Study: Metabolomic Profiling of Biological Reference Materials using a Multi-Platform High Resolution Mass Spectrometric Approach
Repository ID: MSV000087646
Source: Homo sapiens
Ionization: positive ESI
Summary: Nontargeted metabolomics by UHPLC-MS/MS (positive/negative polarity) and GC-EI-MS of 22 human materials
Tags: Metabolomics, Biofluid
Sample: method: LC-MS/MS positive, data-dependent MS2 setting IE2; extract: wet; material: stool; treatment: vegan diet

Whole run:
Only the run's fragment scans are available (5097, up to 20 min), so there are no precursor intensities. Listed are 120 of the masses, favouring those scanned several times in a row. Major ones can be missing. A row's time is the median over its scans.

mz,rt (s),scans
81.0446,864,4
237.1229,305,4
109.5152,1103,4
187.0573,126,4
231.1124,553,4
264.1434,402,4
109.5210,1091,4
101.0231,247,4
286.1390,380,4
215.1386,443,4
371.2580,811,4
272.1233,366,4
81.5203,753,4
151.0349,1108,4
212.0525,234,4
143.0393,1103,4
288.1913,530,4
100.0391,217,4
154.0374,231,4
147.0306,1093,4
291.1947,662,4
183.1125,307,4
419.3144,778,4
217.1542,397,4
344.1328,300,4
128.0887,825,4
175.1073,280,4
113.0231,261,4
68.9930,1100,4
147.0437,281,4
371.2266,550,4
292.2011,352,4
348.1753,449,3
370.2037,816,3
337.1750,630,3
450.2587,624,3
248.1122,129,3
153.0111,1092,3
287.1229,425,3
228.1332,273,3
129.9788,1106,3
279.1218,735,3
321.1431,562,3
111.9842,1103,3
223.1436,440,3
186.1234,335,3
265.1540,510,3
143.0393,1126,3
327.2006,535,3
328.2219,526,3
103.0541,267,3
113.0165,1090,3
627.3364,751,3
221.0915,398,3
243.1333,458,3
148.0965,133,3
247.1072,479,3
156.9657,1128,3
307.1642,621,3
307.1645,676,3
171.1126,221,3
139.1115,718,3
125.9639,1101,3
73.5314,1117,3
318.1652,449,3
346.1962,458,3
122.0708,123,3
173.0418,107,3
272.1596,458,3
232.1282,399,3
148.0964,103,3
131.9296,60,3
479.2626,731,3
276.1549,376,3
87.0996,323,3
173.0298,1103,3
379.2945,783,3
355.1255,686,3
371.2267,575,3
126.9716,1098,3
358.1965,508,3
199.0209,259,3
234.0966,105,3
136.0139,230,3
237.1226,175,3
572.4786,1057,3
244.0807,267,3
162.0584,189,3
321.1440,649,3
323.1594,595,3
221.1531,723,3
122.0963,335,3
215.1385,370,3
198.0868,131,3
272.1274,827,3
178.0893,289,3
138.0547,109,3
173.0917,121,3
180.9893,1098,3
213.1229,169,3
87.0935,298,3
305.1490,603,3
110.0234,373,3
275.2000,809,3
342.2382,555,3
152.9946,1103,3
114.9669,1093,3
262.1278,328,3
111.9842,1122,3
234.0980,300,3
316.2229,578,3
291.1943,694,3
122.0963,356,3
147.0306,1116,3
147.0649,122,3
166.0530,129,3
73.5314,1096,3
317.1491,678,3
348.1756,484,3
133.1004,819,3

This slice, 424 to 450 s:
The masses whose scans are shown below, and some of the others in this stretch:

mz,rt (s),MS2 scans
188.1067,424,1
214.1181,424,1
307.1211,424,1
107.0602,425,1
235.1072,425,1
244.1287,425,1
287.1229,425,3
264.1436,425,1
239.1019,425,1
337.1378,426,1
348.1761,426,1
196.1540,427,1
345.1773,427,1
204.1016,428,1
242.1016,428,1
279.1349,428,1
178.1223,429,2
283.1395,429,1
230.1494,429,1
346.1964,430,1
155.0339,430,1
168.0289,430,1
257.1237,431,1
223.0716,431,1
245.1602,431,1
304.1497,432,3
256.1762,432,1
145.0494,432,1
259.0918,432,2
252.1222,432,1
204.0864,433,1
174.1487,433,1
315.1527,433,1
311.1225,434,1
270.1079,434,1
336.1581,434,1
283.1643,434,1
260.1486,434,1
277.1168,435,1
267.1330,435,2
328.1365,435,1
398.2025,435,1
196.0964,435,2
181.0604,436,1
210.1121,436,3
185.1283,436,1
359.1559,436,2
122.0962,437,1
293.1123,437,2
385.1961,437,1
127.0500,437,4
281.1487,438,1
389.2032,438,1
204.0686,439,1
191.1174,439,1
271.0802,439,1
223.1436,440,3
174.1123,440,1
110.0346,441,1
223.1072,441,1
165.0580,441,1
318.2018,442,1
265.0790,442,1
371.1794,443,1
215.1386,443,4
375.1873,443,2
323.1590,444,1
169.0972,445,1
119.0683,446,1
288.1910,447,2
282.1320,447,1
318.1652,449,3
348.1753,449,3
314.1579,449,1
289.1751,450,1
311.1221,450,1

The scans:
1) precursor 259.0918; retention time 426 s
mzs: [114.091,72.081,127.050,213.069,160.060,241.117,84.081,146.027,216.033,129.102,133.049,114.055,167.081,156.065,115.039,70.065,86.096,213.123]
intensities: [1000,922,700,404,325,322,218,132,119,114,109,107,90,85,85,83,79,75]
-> Ion C10H15N2O6+, likely [M+H]+ of C10H14N2O6; structure open.

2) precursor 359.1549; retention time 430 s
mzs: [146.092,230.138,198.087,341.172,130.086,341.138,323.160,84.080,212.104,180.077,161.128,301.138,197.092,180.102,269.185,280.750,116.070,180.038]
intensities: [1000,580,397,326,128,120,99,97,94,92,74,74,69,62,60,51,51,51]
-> Small ions: 161.128 C7H17N2O2+, 146.092 C5H12N3O2+, 130.086 C6H12NO2+, 116.070 C5H10NO2+, 84.080 C5H10N+. Formula: undetermined. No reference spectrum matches.

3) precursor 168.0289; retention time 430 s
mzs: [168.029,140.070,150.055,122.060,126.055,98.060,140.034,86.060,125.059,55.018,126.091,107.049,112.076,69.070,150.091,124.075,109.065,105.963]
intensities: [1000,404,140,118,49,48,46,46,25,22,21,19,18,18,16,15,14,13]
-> Mass differences fit CO to 140.034. Small ions: 140.034 C6H6NO3+, 55.018 C3H3O+. Formula: undetermined. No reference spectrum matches.

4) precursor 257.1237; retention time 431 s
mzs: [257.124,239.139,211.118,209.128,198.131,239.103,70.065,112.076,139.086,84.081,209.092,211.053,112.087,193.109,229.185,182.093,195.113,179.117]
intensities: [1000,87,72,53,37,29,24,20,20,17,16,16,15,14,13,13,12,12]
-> Mass differences fit CH2O2 to 211.118, CH2O2 + H2O to 193.109, C2H5NO2 to 182.093. Small ions: 139.086 C7H11N2O+, 112.087 C5H10N3+, 112.076 C6H10NO+, 84.081 C5H10N+, 70.065 C4H8N+. Formula: undetermined. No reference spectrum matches.

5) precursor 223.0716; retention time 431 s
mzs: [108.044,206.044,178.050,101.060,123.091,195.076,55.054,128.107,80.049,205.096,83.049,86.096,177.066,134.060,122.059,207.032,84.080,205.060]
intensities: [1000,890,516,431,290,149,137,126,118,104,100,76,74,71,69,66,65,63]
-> Ion formula probably C10H11N2O4+. Another ion of the same compound would help confirm this.

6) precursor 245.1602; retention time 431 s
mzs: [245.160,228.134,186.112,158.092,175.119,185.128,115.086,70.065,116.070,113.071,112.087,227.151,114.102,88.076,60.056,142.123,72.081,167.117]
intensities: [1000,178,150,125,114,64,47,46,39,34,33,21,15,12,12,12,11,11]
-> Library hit: C4:0 N-Acyl Arginine; C10H20N4O3; [M+H]+; CCCC(=O)NC(CCCN=C(N)N)C(=O)O.

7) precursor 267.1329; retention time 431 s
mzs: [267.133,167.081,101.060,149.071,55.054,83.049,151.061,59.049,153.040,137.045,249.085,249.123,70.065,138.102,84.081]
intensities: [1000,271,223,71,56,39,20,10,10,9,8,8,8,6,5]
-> Ion formula probably C13H19N2O4+.

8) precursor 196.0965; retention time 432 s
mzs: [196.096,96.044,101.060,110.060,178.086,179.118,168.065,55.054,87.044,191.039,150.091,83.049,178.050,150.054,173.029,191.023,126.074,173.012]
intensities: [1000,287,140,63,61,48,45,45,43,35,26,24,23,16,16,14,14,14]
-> The ion is C10H14NO3+.
Ranked candidates for C10H13NO3 [M+H]+:
  5-(4-oxo-1-pyridinyl)pentanoic acid, O=C(O)CCCCn1ccc(=O)cc1, p=0.13
  O=C([O-])CCCC[n+]1cccc(O)c1 (in silico), p=0.03
  none of these, p=0.84

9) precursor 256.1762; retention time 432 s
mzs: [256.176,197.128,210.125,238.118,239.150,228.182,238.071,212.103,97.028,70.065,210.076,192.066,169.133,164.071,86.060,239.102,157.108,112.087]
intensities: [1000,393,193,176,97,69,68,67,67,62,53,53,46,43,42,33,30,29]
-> Mass differences fit NH3 to 239.150, CO to 228.182. Ion formula probably C11H22N5O2+. Likely class: Carboxylic acids and derivatives.

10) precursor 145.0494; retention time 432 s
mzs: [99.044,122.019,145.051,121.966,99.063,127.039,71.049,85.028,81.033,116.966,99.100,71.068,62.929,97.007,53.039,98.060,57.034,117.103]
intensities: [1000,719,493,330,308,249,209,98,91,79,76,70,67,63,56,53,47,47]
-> Mass differences fit H2O to 127.039, CH2O2 to 99.044, C2H2O3 to 71.049. The ion is C6H9O4+. This scan alone may not settle the call.

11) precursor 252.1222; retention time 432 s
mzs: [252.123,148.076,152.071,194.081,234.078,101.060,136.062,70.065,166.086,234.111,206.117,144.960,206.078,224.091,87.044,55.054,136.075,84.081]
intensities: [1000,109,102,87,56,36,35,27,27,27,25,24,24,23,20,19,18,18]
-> The ion is C13H18NO4+.

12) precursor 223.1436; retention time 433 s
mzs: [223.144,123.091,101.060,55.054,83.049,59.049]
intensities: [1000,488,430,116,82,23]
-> Ion formula probably C12H19N2O2+.

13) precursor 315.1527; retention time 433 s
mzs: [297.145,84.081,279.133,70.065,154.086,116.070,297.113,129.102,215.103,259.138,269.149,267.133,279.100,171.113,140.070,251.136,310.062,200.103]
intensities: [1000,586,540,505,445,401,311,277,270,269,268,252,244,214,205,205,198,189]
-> Mass differences fit CH2O2 + H2O to 251.136. Small ions: 154.086 C8H12NO2+, 129.102 C6H13N2O+, 116.070 C5H10NO2+, 84.081 C5H10N+, 70.065 C4H8N+. Formula: undetermined. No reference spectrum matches.

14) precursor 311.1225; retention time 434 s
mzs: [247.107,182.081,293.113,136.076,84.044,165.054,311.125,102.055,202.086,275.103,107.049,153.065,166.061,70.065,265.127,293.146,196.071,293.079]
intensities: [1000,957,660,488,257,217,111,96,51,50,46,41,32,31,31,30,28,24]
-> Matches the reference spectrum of alpha-Glutamyl-Tyrosine. Formula C14H18N2O6, ion [M+H]+, structure NC(CCC(=O)O)C(O)=NC(Cc1ccc(O)cc1)C(=O)O.

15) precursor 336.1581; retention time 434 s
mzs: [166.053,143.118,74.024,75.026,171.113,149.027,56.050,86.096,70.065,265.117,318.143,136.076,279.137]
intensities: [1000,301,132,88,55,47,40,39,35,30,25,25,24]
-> Ion C13H26N3O5S+, likely [M+H]+ of C13H25N3O5S; structure open. Likely class: Polypeptides.
Ranked candidates for C13H25N3O5S [M+H]+:
  CC(C)CC(NC(=O)CN)C(=O)NC(CCS(C)=O)C(=O)O (in silico), p=0.05
  CCC(C)C(NC(=O)CN)C(=O)NC(CCS(C)=O)C(=O)O (in silico), p=0.05
  none of these, p=0.90

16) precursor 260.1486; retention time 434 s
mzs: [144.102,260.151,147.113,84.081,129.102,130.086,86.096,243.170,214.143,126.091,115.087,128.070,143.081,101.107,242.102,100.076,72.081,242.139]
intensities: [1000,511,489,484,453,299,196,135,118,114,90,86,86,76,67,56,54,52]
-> Mass differences fit CH2O2 to 214.143. Small ions: 144.102 C7H14NO2+, 130.086 C6H12NO2+, 129.102 C6H13N2O+, 86.096 C5H12N+, 84.081 C5H10N+. Formula: undetermined. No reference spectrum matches.

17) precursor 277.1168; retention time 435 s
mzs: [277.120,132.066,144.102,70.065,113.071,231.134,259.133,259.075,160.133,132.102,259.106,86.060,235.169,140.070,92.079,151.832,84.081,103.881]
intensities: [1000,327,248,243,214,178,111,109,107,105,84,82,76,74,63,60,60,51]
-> Mass differences fit H2O to 259.106. Small ions: 144.102 C7H14NO2+, 132.102 C6H14NO2+, 132.066 C5H10NO3+, 113.071 C5H9N2O+, 70.065 C4H8N+. Candidate ion formulas, none certain: C14H17N2O4+ 0.39. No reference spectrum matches.

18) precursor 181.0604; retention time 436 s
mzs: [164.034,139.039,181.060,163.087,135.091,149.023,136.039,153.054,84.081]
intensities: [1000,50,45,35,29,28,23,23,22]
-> Ion C8H9N2O3+, likely [M+H]+ of C8H8N2O3; structure open.

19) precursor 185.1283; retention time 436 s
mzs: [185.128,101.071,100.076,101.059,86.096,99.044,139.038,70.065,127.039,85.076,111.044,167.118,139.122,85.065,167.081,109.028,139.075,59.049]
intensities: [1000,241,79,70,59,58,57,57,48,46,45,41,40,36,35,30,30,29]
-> The ion is C9H17N2O2+.

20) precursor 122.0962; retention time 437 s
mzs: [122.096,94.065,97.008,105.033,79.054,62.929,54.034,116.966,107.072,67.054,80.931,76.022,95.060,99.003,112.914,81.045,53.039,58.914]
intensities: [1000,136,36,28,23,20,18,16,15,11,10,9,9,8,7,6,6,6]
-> Ion C8H12N+, likely [M+H]+ of C8H11N; structure open.
Ranked candidates for C8H11N [M+H]+:
  5-Ethyl-2-methylpyridine, CCc1ccc(C)nc1, p=0.06
  2,5-Xylidine, Cc1ccc(C)c(N)c1, p=0.05
  3,5-Xylidine, Cc1cc(C)cc(N)c1, p=0.04
  none of these, p=0.85

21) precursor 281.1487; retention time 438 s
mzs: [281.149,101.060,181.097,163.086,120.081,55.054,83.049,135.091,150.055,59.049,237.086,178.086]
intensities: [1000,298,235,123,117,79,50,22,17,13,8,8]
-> Ion formula probably C14H21N2O4+. This scan alone may not settle the call.
Ranked candidates for C14H20N2O4 [M+H]+:
  Val-Tyr, CC(C)C(N)C(=O)NC(Cc1ccc(O)cc1)C(=O)O, p=0.40
  none of these, p=0.60

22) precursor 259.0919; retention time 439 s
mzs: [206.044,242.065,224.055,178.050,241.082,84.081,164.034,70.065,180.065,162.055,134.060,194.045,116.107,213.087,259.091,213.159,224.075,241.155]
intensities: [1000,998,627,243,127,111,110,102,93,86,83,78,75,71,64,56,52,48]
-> The ion is C10H15N2O6+.
Ranked candidates for C10H11NO6 [M+NH4]+:
  O=C(O)c1cccc(O)c1NC(CO)C(=O)O (in silico), p=0.16
  none of these, p=0.84

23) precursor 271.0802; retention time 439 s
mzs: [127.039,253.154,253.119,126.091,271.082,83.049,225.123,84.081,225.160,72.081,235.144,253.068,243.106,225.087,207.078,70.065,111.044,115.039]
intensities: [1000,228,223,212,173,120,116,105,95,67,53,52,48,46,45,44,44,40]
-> Small ions: 127.039 C6H7O3+, 84.081 C5H10N+, 83.049 C5H7O+. Formula: undetermined. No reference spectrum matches.

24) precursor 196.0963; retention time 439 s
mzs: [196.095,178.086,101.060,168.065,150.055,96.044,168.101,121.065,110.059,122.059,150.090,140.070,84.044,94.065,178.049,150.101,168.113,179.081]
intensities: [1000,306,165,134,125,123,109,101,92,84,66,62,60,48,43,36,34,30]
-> The ion is C10H14NO3+.
Ranked candidates for C10H15NO4 [M+H-H2O]+:
  2-[(2-methylpropan-2-yl)oxycarbonylamino]pent-4-ynoic acid, C#CCC(NC(=O)OC(C)(C)C)C(=O)O, p=0.09
  C#CCCCC(=O)NC(C(=O)O)C(C)O (in silico), p=0.04
  none of these, p=0.87

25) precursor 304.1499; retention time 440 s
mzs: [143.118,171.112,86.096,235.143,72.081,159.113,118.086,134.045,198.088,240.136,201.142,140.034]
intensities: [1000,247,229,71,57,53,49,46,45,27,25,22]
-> Ion C12H22N3O6+, likely [M+H]+ of C12H21N3O6; structure open.
Ranked candidates for C12H21N3O6 [M+H]+:
  Gly-Ile-Asp, CCC(C)C(NC(=O)CN)C(=O)NC(CC(=O)O)C(=O)O, p=0.25
  Gly-Leu-Asp, CC(C)CC(NC(=O)CN)C(=O)NC(CC(=O)O)C(=O)O, p=0.08
  none of these, p=0.67

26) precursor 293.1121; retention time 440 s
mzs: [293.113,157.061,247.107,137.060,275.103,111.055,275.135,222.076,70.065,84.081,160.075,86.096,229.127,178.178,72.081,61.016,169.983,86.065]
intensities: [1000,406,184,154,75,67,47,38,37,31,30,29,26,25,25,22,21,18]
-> Appears at about the same time as scan 14, and together they fit one molecule, C14H18N2O6, as [M+H]+ there and [M+H-H2O]+ here. So this ion is probably C14H17N2O5+.

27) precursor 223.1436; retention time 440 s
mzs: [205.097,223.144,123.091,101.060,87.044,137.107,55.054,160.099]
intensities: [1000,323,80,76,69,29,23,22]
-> Ion formula probably C12H19N2O2+. Another ion of the same compound would help confirm this. Some main peaks are unassigned, so the spectrum may be mixed.

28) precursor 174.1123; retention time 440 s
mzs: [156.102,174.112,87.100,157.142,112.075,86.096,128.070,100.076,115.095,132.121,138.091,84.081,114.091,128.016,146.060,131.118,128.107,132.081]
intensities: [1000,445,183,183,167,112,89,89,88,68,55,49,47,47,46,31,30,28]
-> The ion is C8H16NO3+.

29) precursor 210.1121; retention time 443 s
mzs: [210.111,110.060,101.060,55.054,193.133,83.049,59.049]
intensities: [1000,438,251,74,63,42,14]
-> The ion is C11H16NO3+.

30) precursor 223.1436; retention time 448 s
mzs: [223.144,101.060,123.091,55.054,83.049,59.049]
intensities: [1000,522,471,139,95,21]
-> Ion formula probably C12H19N2O2+.

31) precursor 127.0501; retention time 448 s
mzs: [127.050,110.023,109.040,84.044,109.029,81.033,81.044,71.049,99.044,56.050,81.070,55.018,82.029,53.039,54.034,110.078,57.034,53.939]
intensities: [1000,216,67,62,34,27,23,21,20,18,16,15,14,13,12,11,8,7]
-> Level 3: C5H6N2O2 | [M+H]+ | Thymine or isomer | Cc1cnc(O)nc1O. Belongs to Diazines.

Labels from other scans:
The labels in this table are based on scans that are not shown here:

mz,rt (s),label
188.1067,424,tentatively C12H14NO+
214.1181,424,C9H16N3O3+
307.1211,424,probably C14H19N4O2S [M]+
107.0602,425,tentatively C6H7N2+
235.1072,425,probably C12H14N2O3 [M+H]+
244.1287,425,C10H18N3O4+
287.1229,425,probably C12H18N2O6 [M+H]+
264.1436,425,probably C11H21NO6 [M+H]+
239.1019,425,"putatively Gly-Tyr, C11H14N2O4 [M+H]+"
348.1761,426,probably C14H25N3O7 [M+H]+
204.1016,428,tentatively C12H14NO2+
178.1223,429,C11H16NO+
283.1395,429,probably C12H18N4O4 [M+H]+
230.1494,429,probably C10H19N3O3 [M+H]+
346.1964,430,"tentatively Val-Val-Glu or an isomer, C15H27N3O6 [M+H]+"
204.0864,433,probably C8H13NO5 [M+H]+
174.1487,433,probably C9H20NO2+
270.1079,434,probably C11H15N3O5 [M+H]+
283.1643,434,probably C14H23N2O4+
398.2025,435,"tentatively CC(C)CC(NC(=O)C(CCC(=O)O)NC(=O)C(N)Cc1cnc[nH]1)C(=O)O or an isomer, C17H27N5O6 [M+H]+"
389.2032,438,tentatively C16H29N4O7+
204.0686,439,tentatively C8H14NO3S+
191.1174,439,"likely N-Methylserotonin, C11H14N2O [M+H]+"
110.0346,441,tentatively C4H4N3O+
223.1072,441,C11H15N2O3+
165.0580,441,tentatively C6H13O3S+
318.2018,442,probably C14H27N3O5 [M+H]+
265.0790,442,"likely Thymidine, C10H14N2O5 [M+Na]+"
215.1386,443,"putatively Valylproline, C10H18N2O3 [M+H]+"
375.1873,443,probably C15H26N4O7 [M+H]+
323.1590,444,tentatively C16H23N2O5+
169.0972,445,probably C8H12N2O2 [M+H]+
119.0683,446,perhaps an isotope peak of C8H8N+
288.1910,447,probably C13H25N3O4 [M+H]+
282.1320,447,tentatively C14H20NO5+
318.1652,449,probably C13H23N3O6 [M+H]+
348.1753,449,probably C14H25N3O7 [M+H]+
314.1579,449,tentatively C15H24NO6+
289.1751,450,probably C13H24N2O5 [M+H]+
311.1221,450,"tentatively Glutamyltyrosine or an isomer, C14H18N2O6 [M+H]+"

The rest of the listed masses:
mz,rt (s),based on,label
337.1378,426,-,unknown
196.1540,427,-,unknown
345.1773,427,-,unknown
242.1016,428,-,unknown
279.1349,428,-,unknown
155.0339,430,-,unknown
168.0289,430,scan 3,unknown
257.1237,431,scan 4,unknown
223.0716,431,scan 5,tentatively C10H11N2O4+
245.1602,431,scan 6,"putatively C4:0 N-Acyl Arginine, C10H20N4O3 [M+H]+"
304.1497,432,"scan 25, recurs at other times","probably C12H21N3O6 [M+H]+ (perhaps background, or a peak's tail)"
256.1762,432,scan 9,tentatively C11H22N5O2+
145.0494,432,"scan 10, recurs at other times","probably C6H9O4+ (perhaps background, or a peak's tail)"
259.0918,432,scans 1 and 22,probably C10H14N2O6 [M+H]+
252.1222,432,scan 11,C13H18NO4+
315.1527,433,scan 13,unknown
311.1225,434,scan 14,"putatively alpha-Glutamyl-Tyrosine, C14H18N2O6 [M+H]+"
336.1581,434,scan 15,probably C13H25N3O5S [M+H]+
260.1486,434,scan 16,unknown
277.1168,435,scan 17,unknown
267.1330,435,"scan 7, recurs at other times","tentatively C13H19N2O4+ (perhaps background, or a peak's tail)"
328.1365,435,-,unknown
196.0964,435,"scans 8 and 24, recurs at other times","C10H14NO3+ (perhaps background, or a peak's tail)"
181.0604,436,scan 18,probably C8H8N2O3 [M+H]+
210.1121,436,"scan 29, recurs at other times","C11H16NO3+ (perhaps background, or a peak's tail)"
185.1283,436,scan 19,C9H17N2O2+
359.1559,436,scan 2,unknown
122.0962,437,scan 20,probably C8H11N [M+H]+
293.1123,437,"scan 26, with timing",probably [M+H-H2O]+ of the molecule that gives 311.1225 (putatively alpha-Glutamyl-Tyrosine)
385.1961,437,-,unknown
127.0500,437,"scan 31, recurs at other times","tentatively Thymine or an isomer, C5H6N2O2 [M+H]+ (perhaps background, or a peak's tail)"
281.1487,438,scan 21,tentatively C14H21N2O4+
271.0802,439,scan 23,unknown
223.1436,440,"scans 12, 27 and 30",tentatively C12H19N2O2+
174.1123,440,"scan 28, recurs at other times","C8H16NO3+ (perhaps background, or a peak's tail)"
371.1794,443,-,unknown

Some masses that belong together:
- At 434 s, 2 masses probably come from one molecule, putatively alpha-Glutamyl-Tyrosine (C14H18N2O6): 311.1225 [M+H]+ and 293.1123 [M+H-H2O]+.